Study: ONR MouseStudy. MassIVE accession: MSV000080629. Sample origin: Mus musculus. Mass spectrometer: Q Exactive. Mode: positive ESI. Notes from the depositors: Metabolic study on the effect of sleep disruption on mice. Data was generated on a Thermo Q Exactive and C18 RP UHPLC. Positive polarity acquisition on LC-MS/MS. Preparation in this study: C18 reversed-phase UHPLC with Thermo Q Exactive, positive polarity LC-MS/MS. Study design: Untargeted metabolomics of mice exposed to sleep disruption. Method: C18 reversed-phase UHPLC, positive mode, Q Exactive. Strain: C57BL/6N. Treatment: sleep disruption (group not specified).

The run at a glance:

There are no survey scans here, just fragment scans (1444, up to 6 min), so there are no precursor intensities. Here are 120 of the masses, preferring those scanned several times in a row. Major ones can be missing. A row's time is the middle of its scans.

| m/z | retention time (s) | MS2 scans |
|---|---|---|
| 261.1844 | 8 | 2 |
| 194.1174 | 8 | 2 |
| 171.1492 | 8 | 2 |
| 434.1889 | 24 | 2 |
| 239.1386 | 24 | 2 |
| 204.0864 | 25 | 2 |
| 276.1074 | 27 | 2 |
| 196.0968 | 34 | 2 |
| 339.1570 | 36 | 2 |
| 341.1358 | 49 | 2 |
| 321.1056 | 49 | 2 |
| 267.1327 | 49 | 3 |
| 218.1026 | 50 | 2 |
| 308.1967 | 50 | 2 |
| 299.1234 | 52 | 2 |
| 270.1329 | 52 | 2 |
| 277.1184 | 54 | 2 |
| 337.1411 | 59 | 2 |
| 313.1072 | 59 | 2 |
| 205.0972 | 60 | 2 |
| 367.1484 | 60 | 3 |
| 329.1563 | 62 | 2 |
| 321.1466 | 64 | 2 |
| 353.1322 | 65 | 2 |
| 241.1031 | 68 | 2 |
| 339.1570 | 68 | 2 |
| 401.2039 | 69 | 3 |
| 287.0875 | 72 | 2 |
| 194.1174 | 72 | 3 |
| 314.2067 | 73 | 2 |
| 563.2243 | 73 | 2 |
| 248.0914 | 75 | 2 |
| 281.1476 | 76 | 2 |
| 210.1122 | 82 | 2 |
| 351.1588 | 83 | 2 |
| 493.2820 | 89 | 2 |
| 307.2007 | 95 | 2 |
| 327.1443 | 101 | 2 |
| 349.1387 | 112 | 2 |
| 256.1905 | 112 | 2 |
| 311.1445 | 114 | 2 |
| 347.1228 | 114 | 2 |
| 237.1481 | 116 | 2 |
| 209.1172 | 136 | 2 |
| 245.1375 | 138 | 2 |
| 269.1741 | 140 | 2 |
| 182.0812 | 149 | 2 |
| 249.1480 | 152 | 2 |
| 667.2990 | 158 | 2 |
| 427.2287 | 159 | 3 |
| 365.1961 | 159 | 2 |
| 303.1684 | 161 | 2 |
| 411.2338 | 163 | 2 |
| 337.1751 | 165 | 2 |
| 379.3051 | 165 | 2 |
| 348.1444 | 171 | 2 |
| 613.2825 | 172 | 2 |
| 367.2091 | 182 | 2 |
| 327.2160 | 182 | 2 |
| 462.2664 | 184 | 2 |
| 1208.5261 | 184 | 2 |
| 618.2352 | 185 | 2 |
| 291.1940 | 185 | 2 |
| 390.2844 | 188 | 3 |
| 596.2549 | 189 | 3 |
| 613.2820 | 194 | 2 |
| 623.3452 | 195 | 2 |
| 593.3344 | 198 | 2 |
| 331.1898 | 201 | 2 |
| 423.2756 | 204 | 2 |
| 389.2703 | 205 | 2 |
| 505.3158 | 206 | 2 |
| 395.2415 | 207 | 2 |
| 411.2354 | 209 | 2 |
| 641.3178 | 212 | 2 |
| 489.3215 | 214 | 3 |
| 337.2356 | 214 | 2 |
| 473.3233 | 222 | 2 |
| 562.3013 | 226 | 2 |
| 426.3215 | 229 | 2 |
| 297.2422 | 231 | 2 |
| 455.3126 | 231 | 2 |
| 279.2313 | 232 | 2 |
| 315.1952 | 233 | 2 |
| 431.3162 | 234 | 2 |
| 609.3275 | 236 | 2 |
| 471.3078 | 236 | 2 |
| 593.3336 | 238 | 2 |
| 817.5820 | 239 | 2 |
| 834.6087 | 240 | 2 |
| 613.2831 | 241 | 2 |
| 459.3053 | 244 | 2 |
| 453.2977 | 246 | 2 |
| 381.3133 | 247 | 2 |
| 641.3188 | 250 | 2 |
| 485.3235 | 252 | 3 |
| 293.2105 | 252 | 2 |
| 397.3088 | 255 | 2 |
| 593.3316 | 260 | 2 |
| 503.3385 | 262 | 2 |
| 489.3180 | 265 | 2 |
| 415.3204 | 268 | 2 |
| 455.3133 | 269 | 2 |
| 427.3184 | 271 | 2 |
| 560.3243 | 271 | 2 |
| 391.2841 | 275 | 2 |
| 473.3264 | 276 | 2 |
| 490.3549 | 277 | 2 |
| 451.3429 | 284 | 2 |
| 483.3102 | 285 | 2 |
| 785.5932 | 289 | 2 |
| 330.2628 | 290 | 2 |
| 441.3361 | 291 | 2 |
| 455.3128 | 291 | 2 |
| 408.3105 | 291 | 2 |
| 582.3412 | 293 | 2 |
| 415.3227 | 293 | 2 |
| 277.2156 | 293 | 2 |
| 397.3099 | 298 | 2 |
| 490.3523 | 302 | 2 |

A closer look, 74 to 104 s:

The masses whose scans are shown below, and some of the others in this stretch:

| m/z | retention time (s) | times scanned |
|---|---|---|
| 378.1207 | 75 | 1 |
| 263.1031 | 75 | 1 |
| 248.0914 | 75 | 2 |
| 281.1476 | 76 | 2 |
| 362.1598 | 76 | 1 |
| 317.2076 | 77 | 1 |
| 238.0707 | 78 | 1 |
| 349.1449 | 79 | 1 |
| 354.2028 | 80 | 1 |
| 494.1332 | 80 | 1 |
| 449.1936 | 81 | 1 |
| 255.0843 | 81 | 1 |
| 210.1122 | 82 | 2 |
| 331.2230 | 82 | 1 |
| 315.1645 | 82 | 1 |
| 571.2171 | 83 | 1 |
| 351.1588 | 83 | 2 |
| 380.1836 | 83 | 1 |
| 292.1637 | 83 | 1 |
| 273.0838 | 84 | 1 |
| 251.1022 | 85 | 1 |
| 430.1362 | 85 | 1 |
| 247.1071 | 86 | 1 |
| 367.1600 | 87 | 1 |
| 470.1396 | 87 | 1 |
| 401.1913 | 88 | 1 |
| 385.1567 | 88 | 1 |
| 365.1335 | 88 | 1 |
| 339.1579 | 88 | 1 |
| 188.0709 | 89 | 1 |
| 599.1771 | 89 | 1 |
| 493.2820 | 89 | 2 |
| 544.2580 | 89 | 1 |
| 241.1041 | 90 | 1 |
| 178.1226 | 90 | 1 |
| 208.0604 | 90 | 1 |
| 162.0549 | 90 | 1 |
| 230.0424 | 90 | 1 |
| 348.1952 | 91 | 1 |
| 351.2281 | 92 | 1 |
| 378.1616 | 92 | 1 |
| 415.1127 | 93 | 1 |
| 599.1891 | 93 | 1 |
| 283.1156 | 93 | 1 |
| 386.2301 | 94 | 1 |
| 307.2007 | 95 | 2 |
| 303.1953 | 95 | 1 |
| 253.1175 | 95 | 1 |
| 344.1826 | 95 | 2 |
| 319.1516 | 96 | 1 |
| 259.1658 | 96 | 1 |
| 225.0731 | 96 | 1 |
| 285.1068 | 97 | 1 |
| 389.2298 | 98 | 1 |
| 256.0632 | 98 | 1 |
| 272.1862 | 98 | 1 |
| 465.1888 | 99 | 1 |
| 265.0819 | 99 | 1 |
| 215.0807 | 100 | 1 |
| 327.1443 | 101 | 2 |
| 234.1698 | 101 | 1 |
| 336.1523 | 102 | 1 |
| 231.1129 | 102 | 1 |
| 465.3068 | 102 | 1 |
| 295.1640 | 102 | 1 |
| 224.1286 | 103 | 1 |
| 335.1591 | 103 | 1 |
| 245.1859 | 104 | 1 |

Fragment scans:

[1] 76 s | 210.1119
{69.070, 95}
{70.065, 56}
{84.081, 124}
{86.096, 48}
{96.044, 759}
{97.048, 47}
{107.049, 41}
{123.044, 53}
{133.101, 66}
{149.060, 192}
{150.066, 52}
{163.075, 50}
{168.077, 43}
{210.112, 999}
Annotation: Ion formula C11H16NO3+; adduct and structure open. Confidence 0.99.
Fragment ions:
  m/z 69.070 C5H9+ loss of C6H7NO3
  m/z 70.065 C4H8N+ loss of C7H8O3
  m/z 84.081 C5H10N+ loss of C6H6O3
  m/z 86.096 C5H12N+ loss of C6H4O3
  m/z 96.044 C5H6NO+ loss of C6H10O2
  m/z 107.049 C7H7O+ loss of C4H9NO2
  m/z 123.044 C7H7O2+ loss of C4H9NO
  m/z 149.060 C9H9O2+ loss of C2H7NO
  m/z 163.075 C10H11O2+ loss of CH5NO
  m/z 210.112 precursor

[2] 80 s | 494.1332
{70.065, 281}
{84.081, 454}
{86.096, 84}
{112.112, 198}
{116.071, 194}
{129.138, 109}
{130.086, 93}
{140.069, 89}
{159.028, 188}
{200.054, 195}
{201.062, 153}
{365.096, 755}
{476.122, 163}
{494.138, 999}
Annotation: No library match. Tentative formulas, best first: C28H20N3O6+ 0.24. Mass differences fit H2O to 476.122. Fragments with one fitting formula: 129.138 C7H17N2+, 116.071 C5H10NO2+, 112.112 C7H14N+, 86.096 C5H12N+, 84.081 C5H10N+, 70.065 C4H8N+. Often a marker: 84.081 (lysine or pipecolate immonium), 70.065 (proline immonium); isomers are possible.

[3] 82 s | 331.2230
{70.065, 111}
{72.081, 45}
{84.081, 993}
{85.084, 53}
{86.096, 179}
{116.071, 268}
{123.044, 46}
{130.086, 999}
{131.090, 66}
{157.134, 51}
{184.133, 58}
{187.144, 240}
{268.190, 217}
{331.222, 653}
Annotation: C16H31N2O5+; most likely C16H30N2O5 as [M+H]+. No structure assigned. Confidence 0.92. Likely class: Carboxylic acids and derivatives.
Possible structures for C16H30N2O5 [M+H]+ (probability):
  12% NC(CCCCNC(=O)CCCCCCCCC(=O)O)C(=O)O (in silico)
  7% NCCCCC(NC(=O)CCCCCCCCC(=O)O)C(=O)O (in silico)
  81% something else
Fragment ions:
  m/z 70.065 C4H8N+
  m/z 72.081 C4H10N+
  m/z 84.081 C5H10N+
  m/z 86.096 C5H12N+
  m/z 116.071 C5H10NO2+
  m/z 123.044 C7H7O2+
  m/z 130.086 C6H12NO2+
  m/z 157.134 C8H17N2O+ loss of C8H14O4
  m/z 184.133 C10H18NO2+ loss of C6H13NO3
  m/z 187.144 C9H19N2O2+ loss of C7H12O3
  m/z 268.190 C15H26NO3+ loss of CH5NO2
  m/z 331.222 precursor

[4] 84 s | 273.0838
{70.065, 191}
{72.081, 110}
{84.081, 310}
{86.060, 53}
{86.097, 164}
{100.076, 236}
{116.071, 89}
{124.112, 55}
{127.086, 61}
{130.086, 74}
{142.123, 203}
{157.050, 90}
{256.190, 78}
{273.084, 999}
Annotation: Ion formula C12H14N2NaO4+; adduct and structure open. This ion alone may not settle the call. Confidence 0.94.
Fragment ions:
  m/z 70.065 C4H8N+
  m/z 72.081 C4H10N+
  m/z 84.081 C5H10N+ loss of C7H4NNaO4
  m/z 86.060 C4H8NO+ loss of C8H6NNaO3
  m/z 100.076 C5H10NO+ loss of C7H4NNaO3
  m/z 116.071 C5H10NO2+ loss of C7H4NNaO2
  m/z 127.086 C6H11N2O+ loss of C6H3NaO3
  m/z 130.086 C6H12NO2+ loss of C6H2NNaO2
  m/z 157.050 C7H9O4+ loss of C5H5N2Na
  m/z 273.084 precursor

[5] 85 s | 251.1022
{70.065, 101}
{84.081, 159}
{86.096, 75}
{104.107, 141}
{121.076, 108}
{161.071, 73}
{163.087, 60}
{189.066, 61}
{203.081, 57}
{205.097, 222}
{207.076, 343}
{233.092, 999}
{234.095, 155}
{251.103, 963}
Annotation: Ion formula C12H15N2O4+; adduct and structure open. Confidence 0.96.
Fragment ions:
  m/z 70.065 C4H8N+ loss of C8H7NO4
  m/z 84.081 C5H10N+ loss of C7H5NO4
  m/z 121.076 C7H9N2+ loss of C5H6O4
  m/z 161.071 C9H9N2O+ loss of C3H6O3
  m/z 163.087 C9H11N2O+ loss of C3H4O3
  m/z 189.066 C10H9N2O2+ loss of C2H6O2
  m/z 203.081 C11H11N2O2+ loss of CH4O2
  m/z 205.097 C11H13N2O2+ loss of CH2O2
  m/z 207.076 C10H11N2O3+ loss of C2H4O
  m/z 233.092 C12H13N2O3+ loss of H2O
  m/z 251.103 precursor

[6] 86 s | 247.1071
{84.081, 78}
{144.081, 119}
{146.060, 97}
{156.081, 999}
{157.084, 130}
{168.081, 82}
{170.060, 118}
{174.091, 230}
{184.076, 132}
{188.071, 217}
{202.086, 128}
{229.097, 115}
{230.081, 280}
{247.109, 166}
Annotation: C13H15N2O3+; most likely C13H14N2O3 as [M+H]+. No structure assigned. Confidence 0.95.
Possible structures for C13H14N2O3 [M+H]+ (probability):
  43% O=C(O)C1Cc2c([nH]c3ccccc23)C(CO)N1
  4% 2-amino-5-(1H-indol-3-yl)-4-oxopentanoic acid, NC(CC(=O)Cc1c[nH]c2ccccc12)C(=O)O
  53% something else
Fragment ions:
  m/z 84.081 C5H10N+ loss of C8H5NO3
  m/z 144.081 C10H10N+ loss of C3H5NO3
  m/z 146.060 C9H8NO+ loss of C4H7NO2
  m/z 156.081 C11H10N+ loss of C2H5NO3
  m/z 168.081 C12H10N+ loss of CH5NO3
  m/z 170.060 C11H8NO+ loss of C2H7NO2
  m/z 174.091 C11H12NO+ loss of C2H3NO2
  m/z 184.076 C12H10NO+ loss of CH5NO2
  m/z 188.071 C11H10NO2+ loss of C2H5NO
  m/z 202.086 C12H12NO2+ loss of CH3NO
  m/z 229.097 C13H13N2O2+ loss of H2O
  m/z 230.081 C13H12NO3+ loss of NH3
  m/z 247.109 precursor

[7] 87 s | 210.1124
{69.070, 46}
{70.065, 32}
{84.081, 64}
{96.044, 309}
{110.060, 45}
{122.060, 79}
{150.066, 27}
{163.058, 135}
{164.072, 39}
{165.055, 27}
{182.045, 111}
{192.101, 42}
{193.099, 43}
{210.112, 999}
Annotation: Ion formula probably C11H16NO3+. Confidence 0.59.
Fragment ions:
  m/z 69.070 C5H9+ loss of C6H7NO3
  m/z 70.065 C4H8N+ loss of C7H8O3
  m/z 84.081 C5H10N+ loss of C6H6O3
  m/z 96.044 C5H6NO+ loss of C6H10O2
  m/z 110.060 C6H8NO+ loss of C5H8O2
  m/z 122.060 C7H8NO+ loss of C4H8O2
  m/z 164.072 C9H10NO2+ loss of C2H6O
  m/z 165.055 C9H9O3+ loss of C2H7N
  m/z 192.101 C11H14NO2+ loss of H2O
  m/z 210.112 precursor

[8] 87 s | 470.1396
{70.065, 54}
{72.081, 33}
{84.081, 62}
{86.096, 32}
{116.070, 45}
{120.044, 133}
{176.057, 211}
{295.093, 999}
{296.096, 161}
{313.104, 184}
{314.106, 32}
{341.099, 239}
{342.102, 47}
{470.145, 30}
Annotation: C20H20N7O7+; most likely C20H19N7O7 as [M+H]+. No structure assigned. Confidence 0.99.
Possible structures for C20H19N7O7 [M+H]+ (probability):
  45% N=c1nc(O)c2nc(CN(C=O)c3ccc(C(=O)NC(CCC(=O)O)C(=O)O)cc3)cnc2[nH]1
  55% something else
Fragment ions:
  m/z 70.065 C4H8N+
  m/z 84.081 C5H10N+
  m/z 116.070 C5H10NO2+
  m/z 120.044 C7H6NO+
  m/z 341.099 C15H13N6O4+ loss of C5H7NO3
  m/z 470.145 precursor

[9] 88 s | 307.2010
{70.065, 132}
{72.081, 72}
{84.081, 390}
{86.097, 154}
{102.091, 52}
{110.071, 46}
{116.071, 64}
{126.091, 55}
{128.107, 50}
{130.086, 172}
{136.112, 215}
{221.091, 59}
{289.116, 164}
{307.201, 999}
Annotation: C17H27N2O3+; most likely C17H26N2O3 as [M+H]+. No structure assigned. Confidence 0.78.
Possible structures for C17H26N2O3 [M+H]+ (probability):
  15% CC(=O)NC(CCCCNCCCc1ccccc1)C(=O)O (in silico)
  85% something else
Fragment ions:
  m/z 70.065 C4H8N+
  m/z 72.081 C4H10N+
  m/z 84.081 C5H10N+
  m/z 86.097 C5H12N+
  m/z 102.091 C5H12NO+
  m/z 116.071 C5H10NO2+ loss of C12H17NO
  m/z 126.091 C7H12NO+ loss of C10H15NO2
  m/z 128.107 C7H14NO+ loss of C10H13NO2
  m/z 130.086 C6H12NO2+ loss of C11H15NO
  m/z 136.112 C9H14N+ loss of C8H13NO3
  m/z 221.091 C11H13N2O3+ loss of C6H14
  m/z 307.201 precursor

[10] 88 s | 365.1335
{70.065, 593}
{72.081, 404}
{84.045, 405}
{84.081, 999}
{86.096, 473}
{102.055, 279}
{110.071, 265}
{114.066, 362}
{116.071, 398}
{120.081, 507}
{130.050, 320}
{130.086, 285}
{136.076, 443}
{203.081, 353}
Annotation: Ion formula probably C17H21N2O7+. This ion alone may not settle the call. Confidence 0.71.
Fragment ions:
  m/z 70.065 C4H8N+
  m/z 72.081 C4H10N+
  m/z 84.045 C4H6NO+
  m/z 84.081 C5H10N+
  m/z 86.096 C5H12N+
  m/z 102.055 C4H8NO2+
  m/z 116.071 C5H10NO2+
  m/z 120.081 C8H10N+
  m/z 130.050 C5H8NO3+
  m/z 130.086 C6H12NO2+
  m/z 136.076 C8H10NO+
  m/z 203.081 C11H11N2O2+ loss of C6H10O5

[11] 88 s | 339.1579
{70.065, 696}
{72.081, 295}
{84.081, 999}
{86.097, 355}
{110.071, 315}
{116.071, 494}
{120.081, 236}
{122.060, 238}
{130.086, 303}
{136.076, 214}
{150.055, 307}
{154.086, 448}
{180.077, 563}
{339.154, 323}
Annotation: Ion formula probably C16H23N2O6+. This scan alone may not settle the call. Confidence 0.56.
Fragment ions:
  m/z 70.065 C4H8N+
  m/z 72.081 C4H10N+
  m/z 84.081 C5H10N+
  m/z 86.097 C5H12N+
  m/z 116.071 C5H10NO2+
  m/z 120.081 C8H10N+
  m/z 122.060 C7H8NO+
  m/z 130.086 C6H12NO2+
  m/z 136.076 C8H10NO+
  m/z 150.055 C8H8NO2+ loss of C8H15NO4
  m/z 154.086 C8H12NO2+ loss of C8H11NO4
  m/z 339.154 precursor

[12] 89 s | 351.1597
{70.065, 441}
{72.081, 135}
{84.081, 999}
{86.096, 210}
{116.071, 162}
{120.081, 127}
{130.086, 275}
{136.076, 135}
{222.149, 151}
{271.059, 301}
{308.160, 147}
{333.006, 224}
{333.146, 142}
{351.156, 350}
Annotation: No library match. No confident formula. Fragments with one fitting formula: 120.081 C8H10N+, 116.071 C5H10NO2+, 86.096 C5H12N+, 84.081 C5H10N+, 72.081 C4H10N+, 70.065 C4H8N+. Often a marker: 86.096 (leucine or isoleucine immonium), 84.081 (lysine or pipecolate immonium), 70.065 (proline immonium); isomers are possible.

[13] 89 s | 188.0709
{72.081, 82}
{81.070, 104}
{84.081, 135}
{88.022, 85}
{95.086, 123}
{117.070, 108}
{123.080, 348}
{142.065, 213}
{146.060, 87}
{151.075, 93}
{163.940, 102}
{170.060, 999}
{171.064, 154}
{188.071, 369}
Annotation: Ion formula C11H10NO2+; adduct and structure open. May be an in-source fragment. Confidence 1.00.
Fragment ions:
  m/z 117.070 C9H9+ loss of C2HNO2
  m/z 142.065 C10H8N+ loss of CH2O2
  m/z 146.060 C9H8NO+ loss of C2H2O
  m/z 170.060 C11H8NO+ loss of H2O
  m/z 188.071 precursor

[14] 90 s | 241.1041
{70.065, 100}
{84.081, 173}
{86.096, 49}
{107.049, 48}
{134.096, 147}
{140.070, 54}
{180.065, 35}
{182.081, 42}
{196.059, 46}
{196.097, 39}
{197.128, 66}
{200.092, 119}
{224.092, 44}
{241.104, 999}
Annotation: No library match. No confident formula. Fragments with one fitting formula: 134.096 C9H12N+, 86.096 C5H12N+, 84.081 C5H10N+. Often a marker: 86.096 (leucine or isoleucine immonium), 84.081 (lysine or pipecolate immonium); isomers are possible.

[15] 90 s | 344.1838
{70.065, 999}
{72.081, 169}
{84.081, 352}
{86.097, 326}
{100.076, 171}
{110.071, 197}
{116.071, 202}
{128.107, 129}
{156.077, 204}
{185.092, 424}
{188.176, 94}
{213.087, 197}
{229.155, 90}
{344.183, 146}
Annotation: C15H26N3O6+; most likely C15H25N3O6 as [M+H]+. No structure assigned. Confidence 0.90.
Possible structures for C15H25N3O6 [M+H]+ (probability):
  10% Asp-Pro-Ile, CCC(C)C(NC(=O)C1CCCN1C(=O)C(N)CC(=O)O)C(=O)O
  90% something else
Fragment ions:
  m/z 70.065 C4H8N+
  m/z 72.081 C4H10N+
  m/z 84.081 C5H10N+
  m/z 86.097 C5H12N+
  m/z 100.076 C5H10NO+
  m/z 110.071 C5H8N3+
  m/z 116.071 C5H10NO2+
  m/z 128.107 C7H14NO+
  m/z 156.077 C6H10N3O2+ loss of C9H16O4
  m/z 185.092 C8H13N2O3+ loss of C7H13NO3
  m/z 188.176 C9H22N3O+ loss of C6H4O5
  m/z 213.087 C9H13N2O4+ loss of C6H13NO2
  m/z 229.155 C11H21N2O3+ loss of C4H5NO3
  m/z 344.183 precursor

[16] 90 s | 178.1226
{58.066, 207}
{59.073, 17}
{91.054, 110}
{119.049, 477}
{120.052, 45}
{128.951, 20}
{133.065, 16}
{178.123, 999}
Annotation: Ion formula C11H16NO+; adduct and structure open. Confidence 1.00. Likely class: Benzene and substituted derivatives.
Possible structures for C11H16NO [M]+ (probability):
  34% (3-formylphenyl)methyl-trimethylazanium, C[N+](C)(C)Cc1cccc(C=O)c1
  27% (2-formylphenyl)methyl-trimethylazanium, C[N+](C)(C)Cc1ccccc1C=O
  16% trimethyl(phenacyl)azanium, C[N+](C)(C)CC(=O)c1ccccc1
  4% (4-formylphenyl)methyl-trimethylazanium, C[N+](C)(C)Cc1ccc(C=O)cc1
  19% something else
Fragment ions:
  m/z 58.066 C3H8N+ loss of C8H8O
  m/z 91.054 C7H7+ loss of C4H9NO
  m/z 119.049 C8H7O+ loss of C3H9N
  m/z 178.123 precursor

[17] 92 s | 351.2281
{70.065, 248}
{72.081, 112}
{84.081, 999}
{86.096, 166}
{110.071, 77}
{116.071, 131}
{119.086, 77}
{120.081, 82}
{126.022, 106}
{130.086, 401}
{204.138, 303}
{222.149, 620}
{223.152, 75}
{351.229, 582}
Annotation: Ion formula probably C19H31N2O4+. This scan alone may not settle the call. Confidence 0.80.
Fragment ions:
  m/z 70.065 C4H8N+
  m/z 72.081 C4H10N+
  m/z 84.081 C5H10N+
  m/z 86.096 C5H12N+
  m/z 116.071 C5H10NO2+
  m/z 119.086 C9H11+
  m/z 120.081 C8H10N+
  m/z 130.086 C6H12NO2+
  m/z 204.138 C13H18NO+ loss of C6H13NO3
  m/z 222.149 C13H20NO2+ loss of C6H11NO2
  m/z 351.229 precursor

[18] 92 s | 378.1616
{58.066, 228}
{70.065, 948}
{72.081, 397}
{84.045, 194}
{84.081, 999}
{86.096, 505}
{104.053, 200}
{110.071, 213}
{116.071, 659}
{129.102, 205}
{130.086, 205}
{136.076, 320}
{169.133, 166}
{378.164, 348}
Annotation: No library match. No confident formula. Fragments with one fitting formula: 116.071 C5H10NO2+, 86.096 C5H12N+, 84.081 C5H10N+, 84.045 C4H6NO+, 72.081 C4H10N+, 70.065 C4H8N+, 58.066 C3H8N+. Often a marker: 86.096 (leucine or isoleucine immonium), 84.081 (lysine or pipecolate immonium), 84.045 (glutamate or glutamine fragment); isomers are possible.

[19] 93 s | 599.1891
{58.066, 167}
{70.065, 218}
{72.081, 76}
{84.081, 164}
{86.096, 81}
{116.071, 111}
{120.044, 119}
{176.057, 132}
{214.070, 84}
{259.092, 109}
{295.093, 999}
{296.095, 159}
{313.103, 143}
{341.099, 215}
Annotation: Ion formula probably C25H27N8O10+. Confidence 0.62. Likely class: Carboxylic acids and derivatives.
Fragment ions:
  m/z 58.066 C3H8N+
  m/z 70.065 C4H8N+
  m/z 72.081 C4H10N+
  m/z 84.081 C5H10N+
  m/z 86.096 C5H12N+
  m/z 116.071 C5H10NO2+
  m/z 120.044 C7H6NO+
  m/z 214.070 C9H12NO5+

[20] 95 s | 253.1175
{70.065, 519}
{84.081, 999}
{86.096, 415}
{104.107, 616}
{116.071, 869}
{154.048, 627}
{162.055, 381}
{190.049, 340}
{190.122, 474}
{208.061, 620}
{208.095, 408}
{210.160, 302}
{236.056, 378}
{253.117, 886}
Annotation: Ion formula C12H17N2O4+; adduct and structure open. Confidence 0.99.
Fragment ions:
  m/z 70.065 C4H8N+ loss of C8H9NO4
  m/z 84.081 C5H10N+ loss of C7H7NO4
  m/z 86.096 C5H12N+ loss of C7H5NO4
  m/z 116.071 C5H10NO2+ loss of C7H7NO2
  m/z 162.055 C9H8NO2+ loss of C3H9NO2
  m/z 190.049 C10H8NO3+
  m/z 208.061 C10H10NO4+ loss of C2H7N
  m/z 208.095 C11H14NO3+ loss of CH3NO
  m/z 253.117 precursor

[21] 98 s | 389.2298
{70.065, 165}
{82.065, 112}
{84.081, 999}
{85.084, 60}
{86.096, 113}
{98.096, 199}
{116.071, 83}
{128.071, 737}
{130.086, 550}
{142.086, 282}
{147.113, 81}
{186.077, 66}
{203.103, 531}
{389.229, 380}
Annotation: C18H33N2O7+; most likely C18H32N2O7 as [M+H]+. No structure assigned. Confidence 0.95. Likely class: Carboxylic acids and derivatives.
Fragment ions:
  m/z 70.065 C4H8N+
  m/z 82.065 C5H8N+
  m/z 84.081 C5H10N+
  m/z 86.096 C5H12N+
  m/z 98.096 C6H12N+
  m/z 116.071 C5H10NO2+
  m/z 128.071 C6H10NO2+
  m/z 130.086 C6H12NO2+
  m/z 142.086 C7H12NO2+
  m/z 147.113 C6H15N2O2+
  m/z 186.077 C8H12NO4+
  m/z 203.103 C8H15N2O4+ loss of C10H18O3
  m/z 389.229 precursor

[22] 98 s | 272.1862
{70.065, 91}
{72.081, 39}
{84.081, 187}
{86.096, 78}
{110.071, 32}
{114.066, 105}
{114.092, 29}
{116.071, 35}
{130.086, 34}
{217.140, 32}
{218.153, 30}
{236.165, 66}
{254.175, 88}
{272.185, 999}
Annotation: Ion formula C14H26NO4+; adduct and structure open. Confidence 0.99. Likely class: Carboxylic acids and derivatives.
Fragment ions:
  m/z 70.065 C4H8N+
  m/z 72.081 C4H10N+
  m/z 84.081 C5H10N+ loss of C9H16O4
  m/z 86.096 C5H12N+ loss of C9H14O4
  m/z 114.092 C6H12NO+ loss of C8H14O3
  m/z 130.086 C6H12NO2+ loss of C8H14O2
  m/z 218.153 C14H20NO+ loss of 3 H2O
  m/z 236.165 C14H22NO2+ loss of 2 H2O
  m/z 254.175 C14H24NO3+ loss of H2O
  m/z 272.185 precursor

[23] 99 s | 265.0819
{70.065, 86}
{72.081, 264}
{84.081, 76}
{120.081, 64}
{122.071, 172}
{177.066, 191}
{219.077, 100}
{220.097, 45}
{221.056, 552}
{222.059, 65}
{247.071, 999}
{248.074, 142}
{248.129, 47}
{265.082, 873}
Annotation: Ion formula C12H13N2O5+; adduct and structure open. Confidence 0.91.
Fragment ions:
  m/z 70.065 C4H8N+ loss of C8H5NO5
  m/z 120.081 C8H10N+ loss of C4H3NO5
  m/z 177.066 C9H9N2O2+ loss of C3H4O3
  m/z 219.077 C11H11N2O3+ loss of CH2O2
  m/z 221.056 C10H9N2O4+ loss of C2H4O
  m/z 247.071 C12H11N2O4+ loss of H2O
  m/z 265.082 precursor

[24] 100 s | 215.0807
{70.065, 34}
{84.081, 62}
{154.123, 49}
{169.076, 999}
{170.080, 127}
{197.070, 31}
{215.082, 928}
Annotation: C12H11N2O2+; most likely C12H10N2O2 as [M+H]+. No structure assigned. Confidence 0.86.
Possible structures for C12H10N2O2 [M+H]+ (probability):
  48% 4,9-dihydro-3H-pyrido[3,4-b]indole-3-carboxylic acid, O=C(O)C1Cc2c([nH]c3ccccc23)C=N1
  52% something else
Fragment ions:
  m/z 169.076 C11H9N2+ loss of CH2O2
  m/z 215.082 precursor

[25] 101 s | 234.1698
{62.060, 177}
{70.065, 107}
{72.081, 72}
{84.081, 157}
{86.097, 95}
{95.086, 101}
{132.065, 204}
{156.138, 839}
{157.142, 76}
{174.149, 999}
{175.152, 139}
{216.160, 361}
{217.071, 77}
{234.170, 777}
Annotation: C11H24NO4+; most likely C11H23NO4 as [M+H]+. No structure assigned. Confidence 0.97.
Possible structures for C11H23NO4 [M+H]+ (probability):
  11% CCCCCC(O)C(CC(=O)O)NCCO (in silico)
  89% something else
Fragment ions:
  m/z 62.060 C2H8NO+ loss of C9H16O3
  m/z 70.065 C4H8N+ loss of C7H16O4
  m/z 72.081 C4H10N+ loss of C7H14O4
  m/z 84.081 C5H10N+ loss of C6H14O4
  m/z 86.097 C5H12N+ loss of C6H12O4
  m/z 95.086 C7H11+
  m/z 132.065 C5H10NO3+ loss of C6H14O
  m/z 156.138 C9H18NO+ loss of C2H6O3
  m/z 174.149 C9H20NO2+ loss of C2H4O2
  m/z 216.160 C11H22NO3+ loss of H2O
  m/z 234.170 precursor

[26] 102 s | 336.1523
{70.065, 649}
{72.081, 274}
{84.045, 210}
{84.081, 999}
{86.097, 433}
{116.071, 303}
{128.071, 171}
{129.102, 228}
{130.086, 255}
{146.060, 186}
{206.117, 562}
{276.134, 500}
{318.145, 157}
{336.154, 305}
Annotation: Ion formula C16H22N3O5+; adduct and structure open. Confidence 0.92.
Fragment ions:
  m/z 70.065 C4H8N+
  m/z 72.081 C4H10N+
  m/z 84.045 C4H6NO+
  m/z 84.081 C5H10N+
  m/z 86.097 C5H12N+
  m/z 116.071 C5H10NO2+
  m/z 128.071 C6H10NO2+
  m/z 129.102 C6H13N2O+
  m/z 130.086 C6H12NO2+
  m/z 146.060 C9H8NO+ loss of C7H14N2O4
  m/z 206.117 C12H16NO2+ loss of C4H6N2O3
  m/z 276.134 C14H18N3O3+ loss of C2H4O2
  m/z 318.145 C16H20N3O4+ loss of H2O
  m/z 336.154 precursor

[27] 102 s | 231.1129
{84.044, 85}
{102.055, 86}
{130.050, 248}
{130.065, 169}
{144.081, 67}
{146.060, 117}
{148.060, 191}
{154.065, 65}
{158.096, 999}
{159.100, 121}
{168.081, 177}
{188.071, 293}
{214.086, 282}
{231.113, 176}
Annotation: Formula C13H14N2O2, ion [M+H]+. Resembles Tetrahydroharman-3-carboxylic acid (CC1NC(C(=O)O)Cc2c1[nH]c1ccccc21) but not peak for peak; possibly an isomer. (Harmala alkaloids).
Fragment ions:
  m/z 102.055 C4H8NO2+ loss of C9H7N
  m/z 130.065 C9H8N+ loss of C4H7NO2
  m/z 144.081 C10H10N+ loss of C3H5NO2
  m/z 146.060 C9H8NO+ loss of C4H7NO
  m/z 154.065 C11H8N+ loss of C2H7NO2
  m/z 158.096 C11H12N+ loss of C2H3NO2
  m/z 168.081 C12H10N+ loss of CH5NO2
  m/z 188.071 C11H10NO2+ loss of C2H5N
  m/z 214.086 C13H12NO2+ loss of NH3
  m/z 231.113 precursor

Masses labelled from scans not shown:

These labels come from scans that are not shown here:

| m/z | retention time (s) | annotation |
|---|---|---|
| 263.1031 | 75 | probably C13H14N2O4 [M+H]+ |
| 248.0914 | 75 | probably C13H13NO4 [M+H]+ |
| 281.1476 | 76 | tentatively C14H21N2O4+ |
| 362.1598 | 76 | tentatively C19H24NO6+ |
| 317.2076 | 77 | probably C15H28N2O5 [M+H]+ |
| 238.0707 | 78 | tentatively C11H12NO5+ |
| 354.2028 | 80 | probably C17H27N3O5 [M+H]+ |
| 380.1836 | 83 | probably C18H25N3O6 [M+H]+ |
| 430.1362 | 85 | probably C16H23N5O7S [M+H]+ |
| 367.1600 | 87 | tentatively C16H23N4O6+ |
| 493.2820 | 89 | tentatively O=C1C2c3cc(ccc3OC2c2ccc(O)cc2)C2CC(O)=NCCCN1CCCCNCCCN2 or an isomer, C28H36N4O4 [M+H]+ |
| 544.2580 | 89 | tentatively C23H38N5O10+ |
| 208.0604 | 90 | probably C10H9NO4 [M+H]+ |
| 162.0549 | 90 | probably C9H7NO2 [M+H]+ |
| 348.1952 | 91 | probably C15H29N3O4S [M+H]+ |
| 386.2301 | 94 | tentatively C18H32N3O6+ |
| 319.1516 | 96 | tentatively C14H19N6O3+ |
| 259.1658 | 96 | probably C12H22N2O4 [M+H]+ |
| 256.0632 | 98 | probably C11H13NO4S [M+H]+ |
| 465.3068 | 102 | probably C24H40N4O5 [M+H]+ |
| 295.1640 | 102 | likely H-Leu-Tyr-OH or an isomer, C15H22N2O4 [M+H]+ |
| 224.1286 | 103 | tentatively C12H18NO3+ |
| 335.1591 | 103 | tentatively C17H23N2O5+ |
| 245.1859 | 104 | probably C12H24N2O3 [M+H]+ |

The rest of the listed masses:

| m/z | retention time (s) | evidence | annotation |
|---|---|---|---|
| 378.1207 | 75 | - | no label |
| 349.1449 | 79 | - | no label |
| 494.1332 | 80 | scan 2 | no label |
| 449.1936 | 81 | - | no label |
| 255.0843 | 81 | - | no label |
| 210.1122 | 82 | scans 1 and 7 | C11H16NO3+ |
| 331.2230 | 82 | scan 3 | probably C16H30N2O5 [M+H]+ |
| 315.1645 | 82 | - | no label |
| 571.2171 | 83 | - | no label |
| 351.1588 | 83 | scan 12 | no label |
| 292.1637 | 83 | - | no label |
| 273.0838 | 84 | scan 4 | probably C12H14N2NaO4+ |
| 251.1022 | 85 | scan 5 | C12H15N2O4+ |
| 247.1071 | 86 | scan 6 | probably C13H14N2O3 [M+H]+ |
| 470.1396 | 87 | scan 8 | probably C20H19N7O7 [M+H]+ |
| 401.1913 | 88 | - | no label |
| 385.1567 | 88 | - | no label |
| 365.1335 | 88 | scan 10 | tentatively C17H21N2O7+ |
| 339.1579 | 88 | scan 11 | tentatively C16H23N2O6+ |
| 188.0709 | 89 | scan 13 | C11H10NO2+ |
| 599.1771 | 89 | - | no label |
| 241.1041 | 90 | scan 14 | no label |
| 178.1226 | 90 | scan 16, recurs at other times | C11H16NO+ (perhaps background, or a peak's tail) |
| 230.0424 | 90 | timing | probably [M+Na]+ of the molecule that gives 208.0604 (C10H9NO4) |
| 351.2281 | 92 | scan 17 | tentatively C19H31N2O4+ |
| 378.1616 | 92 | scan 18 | no label |
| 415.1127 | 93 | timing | probably [2M+H]+ of the molecule that gives 208.0604 (C10H9NO4) |
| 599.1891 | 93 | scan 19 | tentatively C25H27N8O10+ |
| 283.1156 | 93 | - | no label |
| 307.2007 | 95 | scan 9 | probably C17H26N2O3 [M+H]+ |
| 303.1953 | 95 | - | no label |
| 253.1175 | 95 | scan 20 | C12H17N2O4+ |
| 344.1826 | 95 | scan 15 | probably C15H25N3O6 [M+H]+ |
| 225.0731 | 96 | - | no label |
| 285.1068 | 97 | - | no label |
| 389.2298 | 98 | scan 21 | probably C18H32N2O7 [M+H]+ |
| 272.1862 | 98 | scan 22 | C14H26NO4+ |
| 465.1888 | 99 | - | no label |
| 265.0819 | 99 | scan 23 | C12H13N2O5+ |
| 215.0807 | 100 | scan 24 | probably C12H10N2O2 [M+H]+ |
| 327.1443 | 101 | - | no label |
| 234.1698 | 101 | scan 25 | probably C11H23NO4 [M+H]+ |
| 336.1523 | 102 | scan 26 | C16H22N3O5+ |
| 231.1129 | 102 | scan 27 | tentatively Tetrahydroharman-3-carboxylic acid or an isomer, C13H14N2O2 [M+H]+ |

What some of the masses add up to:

- At 90 s, 3 masses probably come from one molecule, C10H9NO4: 208.0604 [M+H]+, 230.0424 [M+Na]+ and 415.1127 [2M+H]+.